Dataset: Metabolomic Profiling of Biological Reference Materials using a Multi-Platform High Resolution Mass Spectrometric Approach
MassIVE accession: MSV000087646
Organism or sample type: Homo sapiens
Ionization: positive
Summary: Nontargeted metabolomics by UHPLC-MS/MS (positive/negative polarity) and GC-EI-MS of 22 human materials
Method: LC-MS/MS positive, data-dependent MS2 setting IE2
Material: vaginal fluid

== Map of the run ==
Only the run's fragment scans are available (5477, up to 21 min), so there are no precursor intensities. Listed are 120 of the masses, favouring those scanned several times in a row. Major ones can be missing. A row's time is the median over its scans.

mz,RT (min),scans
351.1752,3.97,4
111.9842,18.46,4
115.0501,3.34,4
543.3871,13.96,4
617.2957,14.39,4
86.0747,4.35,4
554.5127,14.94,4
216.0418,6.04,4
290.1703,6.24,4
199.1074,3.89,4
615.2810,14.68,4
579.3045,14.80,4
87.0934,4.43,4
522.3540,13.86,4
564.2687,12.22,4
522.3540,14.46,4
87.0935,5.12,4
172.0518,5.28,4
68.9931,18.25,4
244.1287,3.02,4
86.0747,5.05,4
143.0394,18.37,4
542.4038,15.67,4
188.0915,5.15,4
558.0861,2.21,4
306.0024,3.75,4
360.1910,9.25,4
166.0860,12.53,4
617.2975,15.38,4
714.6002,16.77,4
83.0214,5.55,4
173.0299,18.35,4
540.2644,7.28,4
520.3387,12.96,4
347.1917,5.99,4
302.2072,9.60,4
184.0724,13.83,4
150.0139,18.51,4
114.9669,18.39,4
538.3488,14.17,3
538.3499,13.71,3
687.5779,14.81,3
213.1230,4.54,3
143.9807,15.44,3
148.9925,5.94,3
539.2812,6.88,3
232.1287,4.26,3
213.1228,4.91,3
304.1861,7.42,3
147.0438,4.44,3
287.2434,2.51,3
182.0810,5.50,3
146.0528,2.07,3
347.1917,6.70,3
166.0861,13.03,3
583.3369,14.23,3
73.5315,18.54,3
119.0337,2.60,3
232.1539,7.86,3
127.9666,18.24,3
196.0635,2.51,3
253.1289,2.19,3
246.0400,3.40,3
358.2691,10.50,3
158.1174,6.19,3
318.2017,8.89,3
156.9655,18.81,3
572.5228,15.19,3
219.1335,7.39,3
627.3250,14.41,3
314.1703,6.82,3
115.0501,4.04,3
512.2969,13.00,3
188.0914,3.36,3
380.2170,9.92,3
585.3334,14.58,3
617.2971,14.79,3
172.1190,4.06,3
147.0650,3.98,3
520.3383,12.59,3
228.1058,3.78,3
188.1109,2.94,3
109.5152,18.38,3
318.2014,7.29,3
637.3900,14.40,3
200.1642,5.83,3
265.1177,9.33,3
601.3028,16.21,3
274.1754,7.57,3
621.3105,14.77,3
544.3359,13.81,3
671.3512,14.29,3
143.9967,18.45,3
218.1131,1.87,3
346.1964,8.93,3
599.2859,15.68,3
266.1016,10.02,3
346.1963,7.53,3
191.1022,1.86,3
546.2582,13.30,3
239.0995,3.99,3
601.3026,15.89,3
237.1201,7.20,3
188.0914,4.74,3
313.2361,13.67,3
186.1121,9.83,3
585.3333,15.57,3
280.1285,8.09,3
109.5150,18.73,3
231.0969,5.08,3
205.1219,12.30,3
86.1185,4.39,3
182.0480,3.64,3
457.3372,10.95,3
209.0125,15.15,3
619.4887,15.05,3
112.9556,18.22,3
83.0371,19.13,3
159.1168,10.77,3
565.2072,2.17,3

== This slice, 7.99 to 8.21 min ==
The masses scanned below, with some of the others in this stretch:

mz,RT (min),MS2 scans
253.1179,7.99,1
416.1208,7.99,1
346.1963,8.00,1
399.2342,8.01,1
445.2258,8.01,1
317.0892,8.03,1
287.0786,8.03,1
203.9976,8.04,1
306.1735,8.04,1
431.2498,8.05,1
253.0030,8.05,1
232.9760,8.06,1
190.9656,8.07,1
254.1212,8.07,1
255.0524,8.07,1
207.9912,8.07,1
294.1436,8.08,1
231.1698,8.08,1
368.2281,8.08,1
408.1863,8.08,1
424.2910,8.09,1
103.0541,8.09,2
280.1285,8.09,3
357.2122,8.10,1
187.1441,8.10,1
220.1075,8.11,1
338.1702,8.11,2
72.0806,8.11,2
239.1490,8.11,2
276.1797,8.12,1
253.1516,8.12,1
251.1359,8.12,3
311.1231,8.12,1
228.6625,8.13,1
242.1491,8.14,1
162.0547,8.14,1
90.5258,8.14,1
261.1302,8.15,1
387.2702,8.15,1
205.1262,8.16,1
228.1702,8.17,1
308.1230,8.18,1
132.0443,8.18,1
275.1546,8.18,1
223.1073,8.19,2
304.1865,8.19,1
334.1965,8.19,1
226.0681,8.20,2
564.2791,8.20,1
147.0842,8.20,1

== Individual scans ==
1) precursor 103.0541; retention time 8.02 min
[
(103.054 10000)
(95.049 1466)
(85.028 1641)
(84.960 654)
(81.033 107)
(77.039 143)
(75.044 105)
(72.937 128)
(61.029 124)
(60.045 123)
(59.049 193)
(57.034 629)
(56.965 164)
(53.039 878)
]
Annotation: Ion formula C8H7+; adduct and structure open. A better scan would help confirm this.

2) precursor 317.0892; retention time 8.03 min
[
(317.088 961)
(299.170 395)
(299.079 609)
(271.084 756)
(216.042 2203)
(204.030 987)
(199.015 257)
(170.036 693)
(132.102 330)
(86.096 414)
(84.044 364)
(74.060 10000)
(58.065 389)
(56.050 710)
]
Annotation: Ion C13H18ClN2O5+, likely [M+H]+ of C13H17ClN2O5; structure open.
Peak assignments: 56.050 C3H6N+; 74.060 C3H8NO+; 86.096 C5H12N+; 170.036 C8H9ClNO+; 216.042 C9H11ClNO3+; 271.084 C12H16ClN2O3+; 299.079 C13H16ClN2O4+; 317.088 C13H18ClN2O5+ (precursor)
Ranked candidates for C13H17ClN2O5 [M+H]+: 0.24 CC(O)C(N)C(=O)NC(Cc1ccc(O)c(Cl)c1)C(=O)O (in silico); 0.76 none of these

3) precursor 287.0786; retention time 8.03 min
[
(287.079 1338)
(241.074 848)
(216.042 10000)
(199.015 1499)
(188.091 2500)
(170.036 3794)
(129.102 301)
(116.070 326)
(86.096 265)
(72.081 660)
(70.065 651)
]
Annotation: Ion C12H16ClN2O4+, likely [M+H]+ of C12H15ClN2O4; structure open.
Peak assignments: 70.065 C4H8N+; 72.081 C4H10N+; 170.036 C8H9ClNO+; 188.091 C8H14NO4+; 199.015 C9H8ClO3+; 216.042 C9H11ClNO3+; 241.074 C11H14ClN2O2+; 287.079 C12H16ClN2O4+ (precursor)
Ranked candidates for C12H15ClN2O4 [M+H]+: 0.24 CC(N)C(=O)NC(Cc1ccc(O)c(Cl)c1)C(=O)O (in silico); 0.76 none of these

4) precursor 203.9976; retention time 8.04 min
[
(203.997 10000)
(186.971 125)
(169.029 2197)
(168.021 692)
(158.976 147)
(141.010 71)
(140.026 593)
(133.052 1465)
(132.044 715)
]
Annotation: Ion formula C8H8Cl2NO+; adduct and structure open.
Peak assignments: 140.026 C7H7ClN+; 158.976 C7H5Cl2+; 168.021 C8H7ClNO+; 169.029 C8H8ClNO+•; 186.971 C8H5Cl2O+; 203.997 C8H8Cl2NO+ (precursor)
Ranked candidates for C8H9Cl2NO2 [M+H-H2O]+: 0.15 NCC(O)c1cc(Cl)c(O)c(Cl)c1 (in silico); 0.07 4-(2-amino-1-hydroxyethyl)-3,5-dichlorophenol, NCC(O)c1c(Cl)cc(O)cc1Cl; 0.78 none of these

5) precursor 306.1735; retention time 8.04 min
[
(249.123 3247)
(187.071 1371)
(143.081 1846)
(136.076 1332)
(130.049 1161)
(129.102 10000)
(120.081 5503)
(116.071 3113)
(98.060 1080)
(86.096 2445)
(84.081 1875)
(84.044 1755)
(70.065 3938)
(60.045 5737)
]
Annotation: Small ions: 130.049 C5H8NO3+, 120.081 C8H10N+, 116.071 C5H10NO2+, 98.060 C5H8NO+, 86.096 C5H12N+, 84.081 C5H10N+, 84.044 C4H6NO+, 70.065 C4H8N+, 60.045 C2H6NO+. Often a marker: 120.081 (phenylalanine immonium), 86.096 (leucine or isoleucine immonium), 84.081 (lysine or pipecolate immonium); isomers are possible.

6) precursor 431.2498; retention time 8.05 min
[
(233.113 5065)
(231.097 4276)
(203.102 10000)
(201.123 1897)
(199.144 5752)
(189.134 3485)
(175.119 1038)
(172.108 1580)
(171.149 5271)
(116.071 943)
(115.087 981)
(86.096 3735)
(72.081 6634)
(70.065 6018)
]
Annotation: Ion C19H35N4O7+, likely [M+H]+ of C19H34N4O7; structure open. A better scan would help confirm this.
Peak assignments: 70.065 C4H8N+; 72.081 C4H10N+; 86.096 C5H12N+; 115.087 C5H11N2O+; 116.071 C5H10NO2+; 171.149 C9H19N2O+; 172.108 C7H14N3O2+; 175.119 C6H15N4O2+; 189.134 C7H17N4O2+; 199.144 C10H19N2O2+; 201.123 C9H17N2O3+; 203.102 C8H15N2O4+; 231.097 C9H15N2O5+; 233.113 C9H17N2O5+
Ranked candidates for C19H34N4O7 [M+H]+: 0.11 CC(C)C(N)C(=O)NC(C(=O)NC(CC(=O)O)C(=O)NC(C(=O)O)C(C)C)C(C)C (in silico); 0.89 none of these

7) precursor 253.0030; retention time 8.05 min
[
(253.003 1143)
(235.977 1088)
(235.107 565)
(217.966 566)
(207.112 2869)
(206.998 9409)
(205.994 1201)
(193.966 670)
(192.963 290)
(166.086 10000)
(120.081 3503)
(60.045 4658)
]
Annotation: Mass differences fit NH3 to 235.977, CH2O2 to 206.998.

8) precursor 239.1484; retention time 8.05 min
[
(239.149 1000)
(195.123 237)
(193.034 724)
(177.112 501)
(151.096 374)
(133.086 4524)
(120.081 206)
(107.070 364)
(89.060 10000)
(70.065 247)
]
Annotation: [M+H]+ of C10H22O6, probably pentaethylene glycol, OCCOCCOCCOCCOCCO. Class: Organooxygen compounds.
Peak assignments: 89.060 C4H9O2+; 133.086 C6H13O3+; 177.112 C8H17O4+; 239.149 C10H23O6+ (precursor)
Ranked candidates for C10H22O6 [M+H]+: 0.90 pentaethylene glycol, OCCOCCOCCOCCOCCO; 0.10 none of these

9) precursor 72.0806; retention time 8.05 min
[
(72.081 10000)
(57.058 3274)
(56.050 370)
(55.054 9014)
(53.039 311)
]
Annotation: Ion formula C4H10N+; adduct and structure open. May be an in-source fragment.
Peak assignments: 55.054 C4H7+; 56.050 C3H6N+; 72.081 C4H10N+ (precursor)

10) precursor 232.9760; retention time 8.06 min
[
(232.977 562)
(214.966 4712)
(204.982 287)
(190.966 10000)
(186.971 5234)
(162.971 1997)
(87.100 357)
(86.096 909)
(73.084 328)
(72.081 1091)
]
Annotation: Ion C9H7Cl2O3+, likely [M+H]+ of C9H6Cl2O3; structure open.
Peak assignments: 162.971 C6H5Cl2O+; 186.971 C8H5Cl2O+; 190.966 C7H5Cl2O2+; 214.966 C9H5Cl2O2+; 232.977 C9H7Cl2O3+ (precursor)
Ranked candidates for C9H6Cl2O3 [M+H]+: 0.21 (2,4-dichlorophenyl) 2-oxopropanoate, CC(=O)C(=O)Oc1ccc(Cl)cc1Cl; 0.04 (2,4-dichloro-6-formylphenyl) acetate, CC(=O)Oc1c(Cl)cc(Cl)cc1C=O; 0.75 none of these

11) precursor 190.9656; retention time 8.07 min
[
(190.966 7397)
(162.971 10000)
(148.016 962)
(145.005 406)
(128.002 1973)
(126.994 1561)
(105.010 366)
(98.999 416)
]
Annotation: Ion C7H5Cl2O2+, likely [M+H]+ of C7H4Cl2O2; structure open.
Peak assignments: 98.999 C5H4Cl+; 126.994 C6H4ClO+; 128.002 C6H5ClO+•; 162.971 C6H5Cl2O+; 190.966 C7H5Cl2O2+ (precursor)

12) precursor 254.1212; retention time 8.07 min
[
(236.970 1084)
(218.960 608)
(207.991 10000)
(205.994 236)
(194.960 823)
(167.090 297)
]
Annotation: Best ion formula, uncertain: C12H17N2O4+. The selected precursor is its M+1 isotope peak.

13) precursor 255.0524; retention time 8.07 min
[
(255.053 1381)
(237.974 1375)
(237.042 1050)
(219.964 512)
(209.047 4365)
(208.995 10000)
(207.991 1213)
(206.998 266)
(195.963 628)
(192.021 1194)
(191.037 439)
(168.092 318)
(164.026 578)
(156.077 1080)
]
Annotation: Ion formula C11H12ClN2O3+; adduct and structure open. A better scan would help confirm this.

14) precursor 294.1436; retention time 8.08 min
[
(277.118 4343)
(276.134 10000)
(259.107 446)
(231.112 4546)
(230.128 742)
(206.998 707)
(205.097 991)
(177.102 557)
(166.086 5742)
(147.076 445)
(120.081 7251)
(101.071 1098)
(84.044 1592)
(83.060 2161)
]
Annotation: Tentatively Gln-Phe, NC(=O)CCC(N)C(=O)NC(Cc1ccccc1)C(=O)O or a related isomer (C14H19N3O4, [M+H]+).
Peak assignments: 83.060 C4H7N2+; 84.044 C4H6NO+; 101.071 C4H9N2O+; 120.081 C8H10N+; 147.076 C5H11N2O3+; 166.086 C9H12NO2+; 177.102 C10H13N2O+; 205.097 C11H13N2O2+; 230.128 C13H16N3O+; 231.112 C13H15N2O2+; 259.107 C14H15N2O3+; 276.134 C14H18N3O3+; 277.118 C14H17N2O4+

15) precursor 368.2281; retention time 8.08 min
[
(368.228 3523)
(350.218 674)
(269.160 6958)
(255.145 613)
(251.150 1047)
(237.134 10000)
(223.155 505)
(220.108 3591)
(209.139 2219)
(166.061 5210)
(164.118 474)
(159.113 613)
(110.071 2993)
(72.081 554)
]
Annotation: Tentatively CC(C)CC(NC(=O)C(Cc1cnc[nH]1)NC(=O)C(N)C(C)C)C(=O)O or a related isomer (C17H29N5O4, [M+H]+).
Peak assignments: 72.081 C4H10N+; 110.071 C5H8N3+; 159.113 C7H15N2O2+; 164.118 C9H14N3+; 166.061 C7H8N3O2+; 209.139 C10H17N4O+; 220.108 C11H14N3O2+; 223.155 C11H19N4O+; 237.134 C11H17N4O2+; 251.150 C12H19N4O2+; 255.145 C11H19N4O3+; 269.160 C12H21N4O3+; 350.218 C17H28N5O3+; 368.228 C17H30N5O4+ (precursor)
Ranked candidates for C17H29N5O4 [M+H]+: 0.12 CCC(C)C(NC(=O)C(Cc1cnc[nH]1)NC(=O)C(N)C(C)C)C(=O)O; 0.12 CC(C)CC(NC(=O)C(Cc1cnc[nH]1)NC(=O)C(N)C(C)C)C(=O)O; 0.76 none of these

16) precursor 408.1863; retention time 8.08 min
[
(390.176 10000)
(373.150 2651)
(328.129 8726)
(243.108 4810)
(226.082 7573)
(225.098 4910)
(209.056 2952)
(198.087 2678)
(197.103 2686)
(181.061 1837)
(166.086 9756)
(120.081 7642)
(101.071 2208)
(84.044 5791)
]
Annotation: Tentatively Gln-Asn-Phe, NC(=O)CCC(N)C(=O)NC(CC(N)=O)C(=O)NC(Cc1ccccc1)C(=O)O or a related isomer (C18H25N5O6, [M+H]+).
Peak assignments: 84.044 C4H6NO+; 101.071 C4H9N2O+; 120.081 C8H10N+; 166.086 C9H12NO2+; 181.061 C8H9N2O3+; 197.103 C8H13N4O2+; 198.087 C8H12N3O3+; 209.056 C9H9N2O4+; 225.098 C9H13N4O3+; 226.082 C9H12N3O4+; 243.108 C9H15N4O4+; 328.129 C17H18N3O4+; 373.150 C18H21N4O5+; 390.176 C18H24N5O5+

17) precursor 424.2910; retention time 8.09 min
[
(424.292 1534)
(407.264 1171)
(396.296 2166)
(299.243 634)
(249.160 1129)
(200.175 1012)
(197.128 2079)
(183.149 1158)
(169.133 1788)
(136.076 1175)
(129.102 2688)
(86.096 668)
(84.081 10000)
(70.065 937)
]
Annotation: Ion C21H38N5O4+, likely [M+H]+ of C21H37N5O4; structure open. Class: Carboxylic acids and derivatives.
Peak assignments: 70.065 C4H8N+; 84.081 C5H10N+; 86.096 C5H12N+; 129.102 C6H13N2O+; 136.076 C8H10NO+; 169.133 C9H17N2O+; 183.149 C10H19N2O+; 197.128 C10H17N2O2+; 200.175 C10H22N3O+; 249.160 C14H21N2O2+; 299.243 C15H31N4O2+; 396.296 C20H38N5O3+; 407.264 C21H35N4O4+; 424.292 C21H38N5O4+ (precursor)
Ranked candidates for C21H37N5O4 [M+H]+: 0.13 CC(C)C1NC(=O)C2CCCN2C(=O)C(C(C)C)NC(=O)C(CCCCN)NC1=O (in silico); 0.03 CC(C)C1NC(=O)C(C(C)C)NC(=O)C2CCCN2C(=O)C(CCCCN)NC1=O (in silico); 0.84 none of these

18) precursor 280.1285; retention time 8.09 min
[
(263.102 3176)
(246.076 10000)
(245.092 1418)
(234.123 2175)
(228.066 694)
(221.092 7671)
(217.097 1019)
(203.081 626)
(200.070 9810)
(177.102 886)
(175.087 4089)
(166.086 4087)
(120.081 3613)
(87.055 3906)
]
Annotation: Putatively asparaginyl-phenylalanine (C13H17N3O4, [M+H]+): NC(=O)CC(N)C(=O)NC(Cc1ccccc1)C(=O)O.
Peak assignments: 87.055 C3H7N2O+; 120.081 C8H10N+ phenylalanine immonium; 166.086 C9H12NO2+; 175.087 C10H11N2O+; 177.102 C10H13N2O+; 200.070 C12H10NO2+; 203.081 C11H11N2O2+; 217.097 C12H13N2O2+; 221.092 C11H13N2O3+; 234.123 C12H16N3O2+; 245.092 C13H13N2O3+; 263.102 C13H15N2O4+

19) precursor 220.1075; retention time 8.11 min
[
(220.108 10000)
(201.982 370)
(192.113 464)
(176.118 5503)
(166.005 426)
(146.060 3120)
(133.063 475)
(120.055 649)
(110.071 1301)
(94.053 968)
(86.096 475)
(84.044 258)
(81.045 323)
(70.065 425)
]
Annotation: Best ion formula, uncertain: C11H14N3O2+.
Peak assignments: 70.065 C4H8N+; 81.045 C4H5N2+; 84.044 C4H6NO+; 94.053 C5H6N2+•; 110.071 C5H8N3+; 120.055 C6H6N3+; 146.060 C9H8NO+; 176.118 C10H14N3+; 192.113 C10H14N3O+; 220.108 C11H14N3O2+ (precursor)

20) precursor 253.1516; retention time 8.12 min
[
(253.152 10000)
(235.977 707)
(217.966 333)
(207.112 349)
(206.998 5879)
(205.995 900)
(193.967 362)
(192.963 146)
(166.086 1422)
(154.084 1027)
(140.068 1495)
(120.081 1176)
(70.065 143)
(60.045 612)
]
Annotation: Best ion formula, uncertain: C11H22N2NaO3+. A better scan would help confirm this.

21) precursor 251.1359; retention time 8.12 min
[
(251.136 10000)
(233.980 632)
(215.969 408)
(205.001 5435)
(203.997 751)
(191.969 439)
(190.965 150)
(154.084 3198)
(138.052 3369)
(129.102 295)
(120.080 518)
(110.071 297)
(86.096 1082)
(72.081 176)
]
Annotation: Ion C11H20N2NaO3+, likely [M+Na]+ of C11H20N2O3; structure open. Class: Carboxylic acids and derivatives. Another ion of the same compound would help confirm this.
Peak assignments: 86.096 C5H12N+; 120.080 C8H10N+; 129.102 C6H13N2O+; 138.052 C5H9NNaO2+; 154.084 C6H13NNaO2+; 251.136 C11H20N2NaO3+ (precursor)

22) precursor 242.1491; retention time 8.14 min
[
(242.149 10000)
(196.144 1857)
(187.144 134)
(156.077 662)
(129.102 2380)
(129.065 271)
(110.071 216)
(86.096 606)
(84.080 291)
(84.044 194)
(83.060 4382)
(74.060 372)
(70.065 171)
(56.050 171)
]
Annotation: Ion C11H20N3O3+, likely [M+H]+ of C11H19N3O3; structure open.
Peak assignments: 74.060 C3H8NO+; 83.060 C4H7N2+; 84.044 C4H6NO+; 84.080 C5H10N+; 86.096 C5H12N+; 110.071 C5H8N3+; 129.065 C5H9N2O2+; 129.102 C6H13N2O+; 156.077 C6H10N3O2+; 196.144 C10H18N3O+; 242.149 C11H20N3O3+ (precursor)
Ranked candidates for C11H19N3O3 [M+H]+: 0.10 CCC(C)C(NC(=O)C1CCC(N)=N1)C(=O)O (in silico); 0.09 CC(C)CC(NC(=O)C1CCC(N)=N1)C(=O)O (in silico); 0.81 none of these

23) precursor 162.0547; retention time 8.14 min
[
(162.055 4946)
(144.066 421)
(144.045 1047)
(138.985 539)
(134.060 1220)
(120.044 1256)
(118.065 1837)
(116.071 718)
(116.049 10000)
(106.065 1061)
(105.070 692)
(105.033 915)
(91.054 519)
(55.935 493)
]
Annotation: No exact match. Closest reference: 6-Methylcoumarin, Cc1ccc2oc(=O)ccc2c1 ([M+H]+ 161.0597), shifted by +0.9952 (+N -CH). Ion C9H8NO2+, neutral C9H7NO2. The link is tentative.
Peak assignments: 91.054 C7H7+; 106.065 C7H8N+; 116.049 C8H6N+; 118.065 C8H8N+; 134.060 C8H8NO+; 144.045 C9H6NO+; 162.055 C9H8NO2+ (precursor)

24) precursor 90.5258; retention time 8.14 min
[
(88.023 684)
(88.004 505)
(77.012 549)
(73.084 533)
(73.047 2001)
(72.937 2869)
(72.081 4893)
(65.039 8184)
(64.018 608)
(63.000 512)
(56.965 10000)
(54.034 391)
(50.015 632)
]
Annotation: Unassigned.

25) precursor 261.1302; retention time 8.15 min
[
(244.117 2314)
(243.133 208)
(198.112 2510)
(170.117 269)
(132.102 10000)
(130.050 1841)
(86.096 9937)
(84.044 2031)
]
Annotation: Comes out with scan 8, and the two masses fit one molecule, C10H22O6, as [M+H]+ there and [M+Na]+ here. Without that clue: Small ions: 132.102 C6H14NO2+, 86.096 C5H12N+, 84.044 C4H6NO+. Often a marker: 86.096 (leucine or isoleucine immonium), 84.044 (glutamate or glutamine fragment); isomers are possible.

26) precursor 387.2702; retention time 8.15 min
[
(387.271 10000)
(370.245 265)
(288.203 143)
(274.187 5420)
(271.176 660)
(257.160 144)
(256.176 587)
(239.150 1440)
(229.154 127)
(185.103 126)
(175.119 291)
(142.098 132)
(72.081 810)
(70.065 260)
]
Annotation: Ion C17H35N6O4+, likely [M+H]+ of C17H34N6O4; structure open.
Peak assignments: 70.065 C4H8N+; 72.081 C4H10N+; 175.119 C6H15N4O2+; 239.150 C11H19N4O2+; 256.176 C11H22N5O2+; 271.176 C12H23N4O3+; 274.187 C11H24N5O3+; 370.245 C17H32N5O4+; 387.271 C17H35N6O4+ (precursor)
Ranked candidates for C17H34N6O4 [M+H]+: 0.10 Val-Arg-Ile, CCC(C)C(NC(=O)C(CCCN=C(N)N)NC(=O)C(N)C(C)C)C(=O)O; 0.09 Val-Arg-Leu, CC(C)CC(NC(=O)C(CCCN=C(N)N)NC(=O)C(N)C(C)C)C(=O)O; 0.81 none of these

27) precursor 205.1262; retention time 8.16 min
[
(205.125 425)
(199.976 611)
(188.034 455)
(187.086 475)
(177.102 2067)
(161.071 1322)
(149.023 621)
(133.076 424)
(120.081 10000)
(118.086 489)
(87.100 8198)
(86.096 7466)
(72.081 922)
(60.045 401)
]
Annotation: Best ion formula, uncertain: C9H18NO4+. The selected precursor is its M+1 isotope peak.

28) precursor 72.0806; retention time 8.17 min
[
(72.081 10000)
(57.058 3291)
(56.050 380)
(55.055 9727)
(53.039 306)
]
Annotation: Ion C4H10N+, likely [M+H]+ of C4H9N; structure open.
Peak assignments: 55.055 C4H7+; 72.081 C4H10N+ (precursor)
Ranked candidates: 0.19 Pyrrolidine, C1CCNC1 as [M+H]+; 0.05 1-amino-2-methylpropan-2-ol, CC(C)(O)CN as [M+H-H2O]+; 0.76 none of these

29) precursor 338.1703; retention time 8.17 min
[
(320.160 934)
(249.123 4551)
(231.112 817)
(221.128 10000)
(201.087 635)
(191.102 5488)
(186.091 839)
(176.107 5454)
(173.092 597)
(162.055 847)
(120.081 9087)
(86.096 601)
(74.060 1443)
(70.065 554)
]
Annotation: Tentatively Phe-Thr-Ala, CC(NC(=O)C(NC(=O)C(N)Cc1ccccc1)C(C)O)C(=O)O or a related isomer (C16H23N3O5, [M+H]+).
Peak assignments: 70.065 C4H8N+; 74.060 C3H8NO+; 86.096 C5H12N+; 120.081 C8H10N+; 162.055 C9H8NO2+; 173.092 C7H13N2O3+; 176.107 C11H14NO+; 186.091 C12H12NO+; 191.102 C7H15N2O4+; 201.087 C8H13N2O4+; 221.128 C12H17N2O2+; 231.112 C13H15N2O2+; 249.123 C13H17N2O3+; 320.160 C16H22N3O4+

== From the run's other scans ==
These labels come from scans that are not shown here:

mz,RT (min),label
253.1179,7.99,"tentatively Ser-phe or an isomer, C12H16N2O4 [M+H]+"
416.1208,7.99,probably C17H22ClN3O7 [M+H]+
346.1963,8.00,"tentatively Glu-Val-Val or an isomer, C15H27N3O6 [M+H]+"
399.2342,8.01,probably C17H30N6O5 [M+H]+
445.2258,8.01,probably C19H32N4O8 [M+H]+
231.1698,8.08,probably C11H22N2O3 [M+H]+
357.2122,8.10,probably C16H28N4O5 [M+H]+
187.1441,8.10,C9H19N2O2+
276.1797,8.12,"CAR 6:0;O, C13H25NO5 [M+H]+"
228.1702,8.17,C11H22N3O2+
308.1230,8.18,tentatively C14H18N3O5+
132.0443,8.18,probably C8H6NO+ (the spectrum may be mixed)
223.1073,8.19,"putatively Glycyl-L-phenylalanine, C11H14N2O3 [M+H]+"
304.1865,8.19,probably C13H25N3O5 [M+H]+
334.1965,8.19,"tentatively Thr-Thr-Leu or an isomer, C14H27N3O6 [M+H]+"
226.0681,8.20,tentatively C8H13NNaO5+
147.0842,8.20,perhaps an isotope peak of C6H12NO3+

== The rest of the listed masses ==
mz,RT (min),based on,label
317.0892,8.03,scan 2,probably C13H17ClN2O5 [M+H]+
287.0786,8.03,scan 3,probably C12H15ClN2O4 [M+H]+
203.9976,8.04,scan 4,C8H8Cl2NO+
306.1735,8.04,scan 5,unassigned
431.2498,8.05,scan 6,probably C19H34N4O7 [M+H]+
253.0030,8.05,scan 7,unassigned
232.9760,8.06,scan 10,probably C9H6Cl2O3 [M+H]+
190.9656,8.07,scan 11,probably C7H4Cl2O2 [M+H]+
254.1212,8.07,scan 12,perhaps an isotope peak of C12H17N2O4+
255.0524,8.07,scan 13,probably C11H12ClN2O3+
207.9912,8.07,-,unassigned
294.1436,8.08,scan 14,"tentatively Gln-Phe or an isomer, C14H19N3O4 [M+H]+"
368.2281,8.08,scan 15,"tentatively CC(C)CC(NC(=O)C(Cc1cnc[nH]1)NC(=O)C(N)C(C)C)C(=O)O or an isomer, C17H29N5O4 [M+H]+"
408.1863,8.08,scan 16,"tentatively Gln-Asn-Phe or an isomer, C18H25N5O6 [M+H]+"
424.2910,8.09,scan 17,probably C21H37N5O4 [M+H]+
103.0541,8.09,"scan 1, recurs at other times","probably C8H7+ (perhaps background, or a peak's tail)"
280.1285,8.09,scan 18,"putatively asparaginyl-phenylalanine, C13H17N3O4 [M+H]+"
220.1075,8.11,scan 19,tentatively C11H14N3O2+
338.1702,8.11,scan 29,"tentatively Phe-Thr-Ala or an isomer, C16H23N3O5 [M+H]+"
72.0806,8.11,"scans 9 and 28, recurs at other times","probably C4H9N [M+H]+ (perhaps background, or a peak's tail)"
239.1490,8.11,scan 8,"likely pentaethylene glycol, C10H22O6 [M+H]+, usually a lab contaminant"
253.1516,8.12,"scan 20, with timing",probably [M+Na]+ of the molecule that gives 231.1698 (C11H22N2O3)
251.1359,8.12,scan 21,probably C11H20N2O3 [M+Na]+
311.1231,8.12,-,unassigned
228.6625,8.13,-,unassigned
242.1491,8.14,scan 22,probably C11H19N3O3 [M+H]+
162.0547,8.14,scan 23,probably C9H7NO2 [M+H]+
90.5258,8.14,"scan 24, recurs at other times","unassigned (perhaps background, or a peak's tail)"
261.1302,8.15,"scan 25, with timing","probably [M+Na]+ of the molecule that gives 239.1490 (likely pentaethylene glycol), usually a lab contaminant"
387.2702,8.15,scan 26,probably C17H34N6O4 [M+H]+
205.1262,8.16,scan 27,perhaps an isotope peak of C9H18NO4+
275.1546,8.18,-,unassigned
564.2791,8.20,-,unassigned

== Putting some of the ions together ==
- At 8.08 min, 2 masses probably come from one molecule, C11H22N2O3: 231.1698 [M+H]+ and 253.1516 [M+Na]+.
- At 8.11 min, 2 masses probably come from one molecule, likely pentaethylene glycol (C10H22O6), usually a lab contaminant: 239.1490 [M+H]+ and 261.1302 [M+Na]+.